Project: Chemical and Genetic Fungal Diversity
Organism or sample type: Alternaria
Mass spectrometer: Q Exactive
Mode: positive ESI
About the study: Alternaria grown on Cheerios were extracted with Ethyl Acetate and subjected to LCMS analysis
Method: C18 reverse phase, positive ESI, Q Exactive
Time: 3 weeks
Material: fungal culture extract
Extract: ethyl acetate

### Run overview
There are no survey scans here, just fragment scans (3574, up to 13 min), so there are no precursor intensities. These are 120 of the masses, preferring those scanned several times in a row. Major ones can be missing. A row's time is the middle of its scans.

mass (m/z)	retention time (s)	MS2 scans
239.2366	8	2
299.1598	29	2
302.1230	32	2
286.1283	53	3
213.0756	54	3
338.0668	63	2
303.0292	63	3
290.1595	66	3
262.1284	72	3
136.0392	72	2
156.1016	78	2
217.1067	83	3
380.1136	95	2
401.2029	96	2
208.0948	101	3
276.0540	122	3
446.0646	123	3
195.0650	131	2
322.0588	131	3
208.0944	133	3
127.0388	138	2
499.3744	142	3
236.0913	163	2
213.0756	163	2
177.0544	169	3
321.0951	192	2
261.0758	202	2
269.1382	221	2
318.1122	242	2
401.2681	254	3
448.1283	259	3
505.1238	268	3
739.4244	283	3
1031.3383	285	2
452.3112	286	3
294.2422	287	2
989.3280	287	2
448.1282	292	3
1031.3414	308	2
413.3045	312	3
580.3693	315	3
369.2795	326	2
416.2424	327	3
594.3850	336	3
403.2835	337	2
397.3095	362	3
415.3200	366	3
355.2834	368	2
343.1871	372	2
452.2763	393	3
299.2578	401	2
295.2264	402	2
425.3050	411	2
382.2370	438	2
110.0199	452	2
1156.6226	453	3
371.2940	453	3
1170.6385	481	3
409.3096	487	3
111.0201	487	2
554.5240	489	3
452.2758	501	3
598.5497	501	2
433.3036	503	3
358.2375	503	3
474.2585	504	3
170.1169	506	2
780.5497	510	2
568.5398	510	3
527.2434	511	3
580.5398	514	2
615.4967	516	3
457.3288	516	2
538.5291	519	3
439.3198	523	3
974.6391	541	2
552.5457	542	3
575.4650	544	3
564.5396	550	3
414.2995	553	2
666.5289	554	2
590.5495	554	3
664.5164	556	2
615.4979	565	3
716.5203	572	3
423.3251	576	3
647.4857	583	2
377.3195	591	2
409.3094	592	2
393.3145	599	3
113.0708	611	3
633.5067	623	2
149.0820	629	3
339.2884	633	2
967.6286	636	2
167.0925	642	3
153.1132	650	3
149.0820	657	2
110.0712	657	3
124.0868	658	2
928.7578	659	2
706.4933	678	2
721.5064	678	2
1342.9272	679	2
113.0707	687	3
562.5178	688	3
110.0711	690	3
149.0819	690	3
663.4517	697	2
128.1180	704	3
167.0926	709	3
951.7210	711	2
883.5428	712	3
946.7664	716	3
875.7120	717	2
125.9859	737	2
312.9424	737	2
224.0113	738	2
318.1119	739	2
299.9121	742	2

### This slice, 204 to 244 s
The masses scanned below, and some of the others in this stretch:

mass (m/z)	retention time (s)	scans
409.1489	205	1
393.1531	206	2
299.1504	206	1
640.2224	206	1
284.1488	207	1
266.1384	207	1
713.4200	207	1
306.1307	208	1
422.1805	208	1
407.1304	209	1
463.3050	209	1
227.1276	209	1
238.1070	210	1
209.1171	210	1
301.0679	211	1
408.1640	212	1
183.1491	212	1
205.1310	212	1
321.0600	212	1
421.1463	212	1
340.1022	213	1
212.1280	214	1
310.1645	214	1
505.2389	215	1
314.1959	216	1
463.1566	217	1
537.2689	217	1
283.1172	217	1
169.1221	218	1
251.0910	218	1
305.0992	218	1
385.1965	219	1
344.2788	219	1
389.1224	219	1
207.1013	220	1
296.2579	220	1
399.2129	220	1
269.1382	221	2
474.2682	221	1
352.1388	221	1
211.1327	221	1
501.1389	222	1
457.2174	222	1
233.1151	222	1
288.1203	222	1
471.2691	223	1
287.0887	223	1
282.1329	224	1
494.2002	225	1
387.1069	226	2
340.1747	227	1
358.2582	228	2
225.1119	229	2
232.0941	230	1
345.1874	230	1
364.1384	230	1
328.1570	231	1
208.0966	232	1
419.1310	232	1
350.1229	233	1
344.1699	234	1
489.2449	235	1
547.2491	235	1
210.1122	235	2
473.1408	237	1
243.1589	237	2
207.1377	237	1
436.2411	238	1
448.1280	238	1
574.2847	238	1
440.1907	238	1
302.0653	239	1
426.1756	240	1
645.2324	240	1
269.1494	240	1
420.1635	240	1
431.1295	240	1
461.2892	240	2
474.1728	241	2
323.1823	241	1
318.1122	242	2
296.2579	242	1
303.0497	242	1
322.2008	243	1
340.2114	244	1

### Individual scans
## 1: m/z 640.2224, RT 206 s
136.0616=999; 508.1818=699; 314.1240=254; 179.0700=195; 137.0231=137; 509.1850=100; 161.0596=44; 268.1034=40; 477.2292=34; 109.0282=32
Losses from the precursor: C5H8O4 to 508.1818. Fragments with one fitting formula: 136.0616 C5H6N5+. Possible markers: 136.0616 (protonated adenine). Formula: undetermined. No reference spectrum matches.

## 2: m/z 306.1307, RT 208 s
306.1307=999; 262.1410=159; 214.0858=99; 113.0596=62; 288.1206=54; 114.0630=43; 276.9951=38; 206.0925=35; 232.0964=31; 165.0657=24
Likely formula C14H21NO5 ([M+Na]+, ion C14H21NNaO5+).
Annotated peaks:
  113.0596 C6H9O2+
  206.0925 C12H14O3+•
  214.0858 C13H12NO2+
  232.0964 C13H14NO3+
  262.1410 C13H21NNaO3+ (loss of CO2)
  288.1206 C14H19NNaO4+ (loss of H2O)
  306.1307 C14H21NNaO5+ precursor

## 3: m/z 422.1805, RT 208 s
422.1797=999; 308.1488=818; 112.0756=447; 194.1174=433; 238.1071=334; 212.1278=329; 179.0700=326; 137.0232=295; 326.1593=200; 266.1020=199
Ion formula probably C21H28NO8+.
Annotated peaks:
  112.0756 C6H10NO+
  137.0232 C7H5O3+
  179.0700 C10H11O3+
  194.1174 C11H16NO2+
  212.1278 C11H18NO3+
  238.1071 C12H16NO4+
  266.1020 C13H16NO5+
  308.1488 C16H22NO5+
  326.1593 C16H24NO6+ (loss of C5H4O2)
  422.1797 C21H28NO8+ precursor

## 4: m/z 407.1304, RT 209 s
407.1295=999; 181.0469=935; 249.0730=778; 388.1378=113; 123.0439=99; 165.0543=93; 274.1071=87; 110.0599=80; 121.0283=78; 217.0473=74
Likely formula C18H24O9 ([M+Na]+, ion C18H24NaO9+). Likely class: Prenol lipids.
Annotated peaks:
  121.0283 C7H5O2+
  123.0439 C7H7O2+
  165.0543 C9H9O3+
  181.0469 C7H10NaO4+
  217.0473 C10H10NaO4+
  249.0730 C11H14NaO5+
  407.1295 C18H24NaO9+ precursor

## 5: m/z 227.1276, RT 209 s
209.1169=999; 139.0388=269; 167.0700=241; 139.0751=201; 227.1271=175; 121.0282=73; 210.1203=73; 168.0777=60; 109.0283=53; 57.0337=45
Likely formula C12H18O4 ([M+H]+, ion C12H19O4+).
Annotated peaks:
  57.0337 C3H5O+
  109.0283 C6H5O2+
  121.0282 C7H5O2+
  139.0388 C7H7O3+ (loss of C5H12O)
  139.0751 C8H11O2+ (loss of C4H8O2)
  167.0700 C9H11O3+ (loss of C3H8O)
  209.1169 C12H17O3+ (loss of H2O)
  227.1271 C12H19O4+ precursor
Ranked candidates for C12H18O4 [M+H]+:
  Scopupyrone, COc1cc(C(C)CC(C)O)oc(=O)c1C 0.31
  other 0.69

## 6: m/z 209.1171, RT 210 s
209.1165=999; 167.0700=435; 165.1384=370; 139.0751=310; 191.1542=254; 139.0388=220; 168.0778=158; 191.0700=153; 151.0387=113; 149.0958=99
Elutes with scan 5, and together they fit one molecule, C12H18O4, as [M+H]+ there and [M+H-H2O]+ here. The ion is then C12H17O3+.
Annotated peaks:
  139.0388 C7H7O3+ (loss of C5H10)
  139.0751 C8H11O2+ (loss of C4H6O)
  149.0958 C10H13O+ (loss of C2H4O2)
  151.0387 C8H7O3+ (loss of C4H10)
  167.0700 C9H11O3+ (loss of C3H6)
  168.0778 C9H12O3+•
  209.1165 C12H17O3+ precursor

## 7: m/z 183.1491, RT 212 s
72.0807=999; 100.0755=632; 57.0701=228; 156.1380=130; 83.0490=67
The ion is C10H19N2O+.
Annotated peaks:
  57.0701 C4H9+
  72.0807 C4H10N+
  83.0490 C5H7O+
  100.0755 C5H10NO+ (loss of C5H9N)
  156.1380 C9H18NO+ (loss of HCN)

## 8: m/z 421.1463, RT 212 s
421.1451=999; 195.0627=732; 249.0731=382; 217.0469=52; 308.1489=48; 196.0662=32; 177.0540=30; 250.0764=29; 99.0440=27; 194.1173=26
Likely formula C19H26O9 ([M+Na]+, ion C19H26NaO9+).
Annotated peaks:
  177.0540 C10H9O3+
  195.0627 C8H12NaO4+
  217.0469 C10H10NaO4+
  249.0731 C11H14NaO5+
  421.1451 C19H26NaO9+ precursor

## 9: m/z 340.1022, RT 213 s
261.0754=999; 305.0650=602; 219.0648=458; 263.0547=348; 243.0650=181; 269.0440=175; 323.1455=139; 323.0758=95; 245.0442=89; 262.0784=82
The ion is C15H18NO8+.
Annotated peaks:
  219.0648 C12H11O4+
  243.0650 C14H11O4+
  245.0442 C13H9O5+
  261.0754 C14H13O5+ (loss of CH5NO3)
  263.0547 C13H11O6+ (loss of C2H7NO2)
  269.0440 C15H9O5+
  305.0650 C15H13O7+ (loss of H2O + NH3)
  323.0758 C15H15O8+ (loss of NH3)

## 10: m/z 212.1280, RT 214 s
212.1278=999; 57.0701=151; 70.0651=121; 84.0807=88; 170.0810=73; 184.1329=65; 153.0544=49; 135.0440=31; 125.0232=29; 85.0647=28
The ion is C11H18NO3+.
Annotated peaks:
  57.0701 C4H9+
  70.0651 C4H8N+
  84.0807 C5H10N+
  85.0647 C5H9O+
  125.0232 C6H5O3+ (loss of C5H13N)
  135.0440 C8H7O2+
  153.0544 C8H9O3+ (loss of C3H9N)
  170.0810 C8H12NO3+ (loss of C3H6)
  184.1329 C10H18NO2+ (loss of CO)
  212.1278 C11H18NO3+ precursor

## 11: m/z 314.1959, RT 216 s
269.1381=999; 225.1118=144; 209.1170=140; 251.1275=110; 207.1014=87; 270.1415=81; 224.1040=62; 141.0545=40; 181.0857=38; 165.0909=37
The ion is C16H28NO5+.
Annotated peaks:
  209.1170 C12H17O3+
  225.1118 C12H17O4+ (loss of C4H11NO)
  251.1275 C14H19O4+
  269.1381 C14H21O5+ (loss of C2H7N)

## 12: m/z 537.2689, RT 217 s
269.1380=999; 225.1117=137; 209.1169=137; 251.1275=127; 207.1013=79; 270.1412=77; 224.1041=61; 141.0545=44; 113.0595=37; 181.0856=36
The ion is C28H41O10+. Likely class: Pyrans.
Annotated peaks:
  141.0545 C7H9O3+
  207.1013 C12H15O3+
  209.1169 C12H17O3+
  225.1117 C12H17O4+
  251.1275 C14H19O4+
  269.1380 C14H21O5+

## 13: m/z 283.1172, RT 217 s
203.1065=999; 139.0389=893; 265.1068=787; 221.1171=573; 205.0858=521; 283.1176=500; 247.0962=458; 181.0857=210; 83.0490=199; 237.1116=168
Likely formula C14H18O6 ([M+H]+, ion C14H19O6+).
Annotated peaks:
  83.0490 C5H7O+
  139.0389 C7H7O3+
  181.0857 C10H13O3+
  203.1065 C13H15O2+ (loss of CH4O4)
  205.0858 C12H13O3+ (loss of C2H6O3)
  221.1171 C13H17O3+ (loss of CH2O3)
  237.1116 C13H17O4+ (loss of CH2O2)
  247.0962 C14H15O4+ (loss of 2 H2O)
  265.1068 C14H17O5+ (loss of H2O)
  283.1176 C14H19O6+ precursor

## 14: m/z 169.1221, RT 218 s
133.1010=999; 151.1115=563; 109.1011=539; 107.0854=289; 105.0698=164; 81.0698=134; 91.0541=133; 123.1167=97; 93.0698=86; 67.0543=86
The ion is C10H17O2+.
Annotated peaks:
  67.0543 C5H7+
  81.0698 C6H9+ (loss of C4H8O2)
  91.0541 C7H7+
  93.0698 C7H9+ (loss of C3H8O2)
  105.0698 C8H9+
  107.0854 C8H11+ (loss of C2H6O2)
  109.1011 C8H13+ (loss of C2H4O2)
  123.1167 C9H15+ (loss of CH2O2)
  133.1010 C10H13+ (loss of 2 H2O)
  151.1115 C10H15O+ (loss of H2O)

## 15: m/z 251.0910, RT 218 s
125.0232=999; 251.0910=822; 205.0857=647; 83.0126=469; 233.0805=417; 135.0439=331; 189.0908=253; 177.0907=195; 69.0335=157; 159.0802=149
Likely formula C13H14O5 ([M+H]+, ion C13H15O5+).
Annotated peaks:
  69.0335 C4H5O+
  83.0126 C4H3O2+
  125.0232 C6H5O3+
  135.0439 C8H7O2+
  159.0802 C11H11O+ (loss of C2H4O4)
  177.0907 C11H13O2+ (loss of C2H2O3)
  189.0908 C12H13O2+ (loss of CH2O3)
  205.0857 C12H13O3+ (loss of CH2O2)
  233.0805 C13H13O4+ (loss of H2O)
  251.0910 C13H15O5+ precursor

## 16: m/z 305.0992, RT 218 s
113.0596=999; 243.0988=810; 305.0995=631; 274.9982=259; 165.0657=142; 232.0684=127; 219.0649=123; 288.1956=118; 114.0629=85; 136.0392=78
Appears at about the same time as scan 13, and the two masses fit one molecule, C14H18O6, as [M+H]+ there and [M+Na]+ here. The ion is then C14H18NaO6+.
Annotated peaks:
  113.0596 C6H9O2+
  219.0649 C12H11O4+
  243.0988 C13H16NaO3+ (loss of CH2O3)
  305.0995 C14H18NaO6+ precursor

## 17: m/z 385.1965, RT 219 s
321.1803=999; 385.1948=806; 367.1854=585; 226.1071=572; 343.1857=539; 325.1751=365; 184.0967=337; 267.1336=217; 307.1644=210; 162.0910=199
Likely formula C18H28N2O7 ([M+H]+, ion C18H29N2O7+).
Annotated peaks:
  162.0910 C10H12NO+
  184.0967 C9H14NO3+
  226.1071 C11H16NO4+
  267.1336 C13H19N2O4+
  307.1644 C16H23N2O4+ (loss of C2H6O3)
  321.1803 C17H25N2O4+ (loss of CH2O2 + H2O)
  325.1751 C16H25N2O5+ (loss of C2H4O2)
  343.1857 C16H27N2O6+ (loss of C2H2O)
  367.1854 C18H27N2O6+ (loss of H2O)
  385.1948 C18H29N2O7+ precursor

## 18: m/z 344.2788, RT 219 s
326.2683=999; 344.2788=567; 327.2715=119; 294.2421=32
The ion is C19H38NO4+.
Annotated peaks:
  326.2683 C19H36NO3+ (loss of H2O)
  344.2788 C19H38NO4+ precursor

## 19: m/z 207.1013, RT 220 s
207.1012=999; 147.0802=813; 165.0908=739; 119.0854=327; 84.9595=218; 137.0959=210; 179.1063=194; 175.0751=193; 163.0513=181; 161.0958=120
The ion is C12H15O3+.
Annotated peaks:
  119.0854 C9H11+ (loss of C3H4O3)
  137.0959 C9H13O+ (loss of C3H2O2)
  147.0802 C10H11O+ (loss of C2H4O2)
  161.0958 C11H13O+ (loss of CH2O2)
  165.0908 C10H13O2+ (loss of C2H2O)
  175.0751 C11H11O2+ (loss of CH4O)
  179.1063 C11H15O2+ (loss of CO)
  207.1012 C12H15O3+ precursor

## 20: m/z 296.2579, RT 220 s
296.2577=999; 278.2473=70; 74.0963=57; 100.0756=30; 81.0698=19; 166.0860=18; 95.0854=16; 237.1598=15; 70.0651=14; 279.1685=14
The ion is C18H34NO2+.
Annotated peaks:
  70.0651 C4H8N+
  74.0963 C4H12N+
  81.0698 C6H9+
  95.0854 C7H11+
  100.0756 C5H10NO+
  278.2473 C18H32NO+ (loss of H2O)
  296.2577 C18H34NO2+ precursor

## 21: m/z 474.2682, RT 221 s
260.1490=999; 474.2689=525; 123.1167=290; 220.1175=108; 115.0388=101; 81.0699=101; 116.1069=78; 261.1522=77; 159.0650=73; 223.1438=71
Likely formula C23H39NO9 ([M+H]+, ion C23H40NO9+). Likely class: Carboxylic acids and derivatives.
Annotated peaks:
  81.0699 C6H9+
  115.0388 C5H7O3+
  116.1069 C6H14NO+
  123.1167 C9H15+
  159.0650 C7H11O4+
  220.1175 C9H18NO5+
  260.1490 C12H22NO5+
  474.2689 C23H40NO9+ precursor
Ranked candidates for C23H39NO9 [M+H]+:
  COC(=O)CCC(=O)OCCOCCN1C(C)(C)CC(OC(=O)CCC(=O)OC)CC1(C)C (in silico) 0.22
  other 0.78

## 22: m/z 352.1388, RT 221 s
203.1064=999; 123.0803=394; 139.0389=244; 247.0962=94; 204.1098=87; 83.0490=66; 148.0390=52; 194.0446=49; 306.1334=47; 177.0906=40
Ion formula probably C17H22NO7+.
Annotated peaks:
  83.0490 C5H7O+
  123.0803 C8H11O+
  139.0389 C7H7O3+
  148.0390 C8H6NO2+
  177.0906 C11H13O2+
  194.0446 C9H8NO4+
  203.1064 C13H15O2+
  247.0962 C14H15O4+
  306.1334 C16H20NO5+ (loss of CH2O2)

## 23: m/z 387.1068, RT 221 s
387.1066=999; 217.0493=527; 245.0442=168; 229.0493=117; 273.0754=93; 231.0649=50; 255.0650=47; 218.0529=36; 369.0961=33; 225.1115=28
The ion is C20H19O8+.
Annotated peaks:
  217.0493 C12H9O4+
  229.0493 C13H9O4+
  231.0649 C13H11O4+
  245.0442 C13H9O5+
  255.0650 C15H11O4+
  273.0754 C15H13O5+
  369.0961 C20H17O7+ (loss of H2O)
  387.1066 C20H19O8+ precursor

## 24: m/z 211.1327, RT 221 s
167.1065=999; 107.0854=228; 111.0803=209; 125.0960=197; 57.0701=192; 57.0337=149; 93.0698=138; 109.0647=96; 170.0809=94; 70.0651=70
The ion is C12H19O3+.
Annotated peaks:
  57.0337 C3H5O+
  57.0701 C4H9+
  93.0698 C7H9+
  107.0854 C8H11+
  109.0647 C7H9O+
  111.0803 C7H11O+
  125.0960 C8H13O+ (loss of C4H6O2)
  167.1065 C10H15O2+ (loss of C2H4O)

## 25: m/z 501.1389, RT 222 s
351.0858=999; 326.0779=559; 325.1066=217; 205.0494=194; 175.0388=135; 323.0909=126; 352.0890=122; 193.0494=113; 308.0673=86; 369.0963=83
The ion is C25H25O11+.
Annotated peaks:
  175.0388 C10H7O3+
  193.0494 C10H9O4+
  205.0494 C11H9O4+
  323.0909 C19H15O5+
  325.1066 C19H17O5+
  326.0779 C18H14O6+•
  351.0858 C20H15O6+
  369.0963 C20H17O7+

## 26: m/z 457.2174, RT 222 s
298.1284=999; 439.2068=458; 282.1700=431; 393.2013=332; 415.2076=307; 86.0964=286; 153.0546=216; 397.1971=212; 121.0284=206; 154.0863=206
Likely formula C21H32N2O9 ([M+H]+, ion C21H33N2O9+).
Annotated peaks:
  86.0964 C5H12N+
  121.0284 C7H5O2+
  153.0546 C8H9O3+
  154.0863 C8H12NO2+
  282.1700 C15H24NO4+
  298.1284 C14H20NO6+
  393.2013 C20H29N2O6+ (loss of CH2O2 + H2O)
  397.1971 C19H29N2O7+ (loss of C2H4O2)
  415.2076 C19H31N2O8+ (loss of C2H2O)
  439.2068 C21H31N2O8+ (loss of H2O)

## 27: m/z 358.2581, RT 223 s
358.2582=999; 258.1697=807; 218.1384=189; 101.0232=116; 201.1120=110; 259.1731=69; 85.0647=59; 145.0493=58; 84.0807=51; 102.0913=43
Likely formula C19H35NO5 ([M+H]+, ion C19H36NO5+).
Annotated peaks:
  84.0807 C5H10N+
  85.0647 C5H9O+
  101.0232 C4H5O3+
  102.0913 C5H12NO+
  145.0493 C6H9O4+
  201.1120 C10H17O4+
  218.1384 C10H20NO4+
  258.1697 C13H24NO4+
  358.2582 C19H36NO5+ precursor
Ranked candidates for C19H35NO5 [M+H]+:
  CCCCOC(=O)CCC(=O)OCCN1C(C)(C)CC(O)CC1(C)C (in silico) 0.20
  CC(C)COC(=O)CCC(=O)OCCN1C(C)(C)CC(O)CC1(C)C (in silico) 0.03
  other 0.77

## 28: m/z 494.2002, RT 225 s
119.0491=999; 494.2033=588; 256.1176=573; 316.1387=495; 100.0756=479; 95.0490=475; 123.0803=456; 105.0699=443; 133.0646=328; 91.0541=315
Fragments with one fitting formula: 123.0803 C8H11O+, 105.0699 C8H9+, 100.0756 C5H10NO+, 95.0490 C6H7O+, 91.0541 C7H7+. Possible markers: 91.0541 (benzyl or tropylium). Tentative formulas, best first: C24H32NO10+, score 0.32. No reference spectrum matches.

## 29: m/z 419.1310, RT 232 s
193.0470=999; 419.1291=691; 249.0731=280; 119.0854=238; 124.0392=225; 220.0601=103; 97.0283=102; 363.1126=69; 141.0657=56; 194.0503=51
Likely formula C19H24O9 ([M+Na]+, ion C19H24NaO9+).
Annotated peaks:
  97.0283 C5H5O2+
  119.0854 C9H11+
  193.0470 C8H10NaO4+
  249.0731 C11H14NaO5+
  419.1291 C19H24NaO9+ precursor

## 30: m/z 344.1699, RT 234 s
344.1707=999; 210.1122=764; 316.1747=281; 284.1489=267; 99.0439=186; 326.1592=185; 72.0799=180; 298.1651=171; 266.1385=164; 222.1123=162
The ion is C16H26NO7+.
Annotated peaks:
  72.0799 C4H10N+
  99.0439 C5H7O2+
  210.1122 C11H16NO3+
  222.1123 C12H16NO3+
  266.1385 C14H20NO4+ (loss of C2H6O3)
  284.1489 C14H22NO5+ (loss of C2H4O2)
  298.1651 C15H24NO5+ (loss of CH2O2)
  316.1747 C15H26NO6+ (loss of CO)
  326.1592 C16H24NO6+ (loss of H2O)
  344.1707 C16H26NO7+ precursor

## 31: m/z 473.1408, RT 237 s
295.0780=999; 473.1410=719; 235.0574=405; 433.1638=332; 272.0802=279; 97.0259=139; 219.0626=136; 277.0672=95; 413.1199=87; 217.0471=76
Likely formula C22H26O10 ([M+Na]+, ion C22H26NaO10+).
Annotated peaks:
  97.0259 C3H6NaO2+
  217.0471 C10H10NaO4+
  219.0626 C10H12NaO4+
  235.0574 C10H12NaO5+
  277.0672 C12H14NaO6+
  295.0780 C12H16NaO7+
  413.1199 C20H22NaO8+ (loss of C2H4O2)
  473.1410 C22H26NaO10+ precursor

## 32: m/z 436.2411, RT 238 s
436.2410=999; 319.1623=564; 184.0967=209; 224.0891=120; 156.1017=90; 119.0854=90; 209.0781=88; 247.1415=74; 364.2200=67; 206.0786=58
Likely formula C20H35N3O6 ([M+Na]+, ion C20H35N3NaO6+).
Annotated peaks:
  119.0854 C9H11+
  156.1017 C8H14NO2+
  184.0967 C9H14NO3+
  206.0786 C9H13NNaO3+
  209.0781 C9H14NaO4+
  224.0891 C9H15NNaO4+
  247.1415 C12H20N2NaO2+
  319.1623 C15H24N2NaO4+
  364.2200 C17H31N3NaO4+ (loss of C3H4O2)
  436.2410 C20H35N3NaO6+ precursor

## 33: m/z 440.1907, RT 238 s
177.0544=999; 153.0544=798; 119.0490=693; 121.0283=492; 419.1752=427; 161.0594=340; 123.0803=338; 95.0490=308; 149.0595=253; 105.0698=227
Likely formula C21H26O9 ([M+NH4]+, ion C21H30NO9+).
Annotated peaks:
  95.0490 C6H7O+
  105.0698 C8H9+
  119.0490 C8H7O+
  121.0283 C7H5O2+
  123.0803 C8H11O+
  149.0595 C9H9O2+
  153.0544 C8H9O3+
  161.0594 C10H9O2+
  177.0544 C10H9O3+

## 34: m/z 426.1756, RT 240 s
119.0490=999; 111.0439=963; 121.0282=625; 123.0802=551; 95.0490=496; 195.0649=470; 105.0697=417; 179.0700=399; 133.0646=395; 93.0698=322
Ion formula probably C20H28NO9+.
Annotated peaks:
  93.0698 C7H9+
  95.0490 C6H7O+
  105.0697 C8H9+
  111.0439 C6H7O2+
  119.0490 C8H7O+
  121.0282 C7H5O2+
  123.0802 C8H11O+
  133.0646 C9H9O+
  179.0700 C10H11O3+
  195.0649 C10H11O4+

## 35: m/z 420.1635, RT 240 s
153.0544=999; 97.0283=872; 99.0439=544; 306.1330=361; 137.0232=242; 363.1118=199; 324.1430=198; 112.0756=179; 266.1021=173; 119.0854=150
Fragments with one fitting formula: 153.0544 C8H9O3+, 119.0854 C9H11+, 112.0756 C6H10NO+, 99.0439 C5H7O2+, 97.0283 C5H5O2+. Tentative formulas, best first: C21H26NO8+, score 0.15. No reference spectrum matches.

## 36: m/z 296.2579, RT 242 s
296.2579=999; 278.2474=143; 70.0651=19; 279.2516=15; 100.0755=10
Likely formula C18H33NO2 ([M+H]+, ion C18H34NO2+).
Annotated peaks:
  70.0651 C4H8N+
  100.0755 C5H10NO+
  278.2474 C18H32NO+ (loss of H2O)
  296.2579 C18H34NO2+ precursor

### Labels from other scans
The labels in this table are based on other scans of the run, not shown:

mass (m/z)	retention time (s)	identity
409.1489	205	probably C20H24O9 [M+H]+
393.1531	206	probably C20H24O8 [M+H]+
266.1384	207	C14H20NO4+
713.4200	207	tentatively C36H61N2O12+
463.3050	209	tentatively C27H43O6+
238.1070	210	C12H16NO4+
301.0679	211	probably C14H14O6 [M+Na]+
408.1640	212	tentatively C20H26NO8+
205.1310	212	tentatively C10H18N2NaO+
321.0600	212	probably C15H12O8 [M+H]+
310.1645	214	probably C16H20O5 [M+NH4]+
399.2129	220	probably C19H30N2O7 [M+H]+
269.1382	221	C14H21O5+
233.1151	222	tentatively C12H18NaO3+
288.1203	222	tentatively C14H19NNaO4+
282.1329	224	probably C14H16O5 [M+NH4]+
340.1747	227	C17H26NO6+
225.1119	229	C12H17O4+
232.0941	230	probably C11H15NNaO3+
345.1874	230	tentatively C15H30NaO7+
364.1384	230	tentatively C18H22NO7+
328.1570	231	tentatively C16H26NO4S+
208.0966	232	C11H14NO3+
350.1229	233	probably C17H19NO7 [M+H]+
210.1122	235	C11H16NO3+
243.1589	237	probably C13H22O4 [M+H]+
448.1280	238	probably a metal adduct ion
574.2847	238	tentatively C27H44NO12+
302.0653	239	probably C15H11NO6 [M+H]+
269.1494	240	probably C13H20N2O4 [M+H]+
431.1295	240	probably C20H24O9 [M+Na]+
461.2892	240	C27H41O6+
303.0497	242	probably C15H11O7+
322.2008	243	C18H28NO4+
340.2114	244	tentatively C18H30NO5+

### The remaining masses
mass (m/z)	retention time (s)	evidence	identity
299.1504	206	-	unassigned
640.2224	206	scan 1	unassigned
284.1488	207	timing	probably [M+H]+ of the molecule that gives 306.1307 (C14H21NO5)
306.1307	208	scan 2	probably C14H21NO5 [M+Na]+
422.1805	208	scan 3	tentatively C21H28NO8+
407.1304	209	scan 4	probably C18H24O9 [M+Na]+
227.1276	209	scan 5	probably C12H18O4 [M+H]+
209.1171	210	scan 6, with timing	probably [M+H-H2O]+ of the molecule that gives 227.1276 (C12H18O4)
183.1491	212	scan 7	C10H19N2O+
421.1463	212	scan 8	probably C19H26O9 [M+Na]+
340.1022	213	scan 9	C15H18NO8+
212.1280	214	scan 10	C11H18NO3+
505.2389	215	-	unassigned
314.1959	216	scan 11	C16H28NO5+
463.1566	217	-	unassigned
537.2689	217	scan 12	C28H41O10+
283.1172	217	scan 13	probably C14H18O6 [M+H]+
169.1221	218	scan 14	C10H17O2+
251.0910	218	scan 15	probably C13H14O5 [M+H]+
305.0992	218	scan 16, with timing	probably [M+Na]+ of the molecule that gives 283.1172 (C14H18O6)
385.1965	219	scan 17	probably C18H28N2O7 [M+H]+
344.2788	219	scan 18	C19H38NO4+
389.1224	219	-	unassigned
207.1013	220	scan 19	C12H15O3+
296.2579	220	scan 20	C18H34NO2+
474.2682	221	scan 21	probably C23H39NO9 [M+H]+
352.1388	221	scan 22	tentatively C17H22NO7+
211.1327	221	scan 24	C12H19O3+
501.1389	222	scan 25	C25H25O11+
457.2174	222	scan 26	probably C21H32N2O9 [M+H]+
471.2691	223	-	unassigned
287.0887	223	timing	probably [M+Na]+ of the molecule that gives 282.1329 (C14H16O5)
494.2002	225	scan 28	unassigned
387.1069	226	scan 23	C20H19O8+
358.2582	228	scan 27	probably C19H35NO5 [M+H]+
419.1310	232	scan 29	probably C19H24O9 [M+Na]+
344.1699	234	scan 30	C16H26NO7+
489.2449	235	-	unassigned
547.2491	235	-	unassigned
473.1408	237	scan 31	probably C22H26O10 [M+Na]+
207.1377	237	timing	probably [M+H-2H2O]+ of the molecule that gives 243.1589 (C13H22O4)
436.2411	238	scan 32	probably C20H35N3O6 [M+Na]+
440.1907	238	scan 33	probably C21H26O9 [M+NH4]+
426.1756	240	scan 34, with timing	probably [M+NH4]+ of the molecule that gives 431.1295 (C20H24O9)
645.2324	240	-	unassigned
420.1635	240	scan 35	unassigned
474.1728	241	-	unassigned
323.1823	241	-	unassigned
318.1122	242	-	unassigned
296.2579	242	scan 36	probably C18H33NO2 [M+H]+

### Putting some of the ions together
- At 208 s, 2 masses probably come from one molecule, C14H21NO5: 306.1307 [M+Na]+ and 284.1488 [M+H]+.
- At 209 s, 2 masses probably come from one molecule, C12H18O4: 227.1276 [M+H]+ and 209.1171 [M+H-H2O]+.
- At 217 s, 2 masses probably come from one molecule, C14H18O6: 283.1172 [M+H]+ and 305.0992 [M+Na]+.
- At 224 s, 2 masses probably come from one molecule, C14H16O5: 282.1329 [M+NH4]+ and 287.0887 [M+Na]+.
- At 237 s, 2 masses probably come from one molecule, C13H22O4: 243.1589 [M+H]+ and 207.1377 [M+H-2H2O]+.
- At 240 s, 2 masses probably come from one molecule, C20H24O9: 431.1295 [M+Na]+ and 426.1756 [M+NH4]+.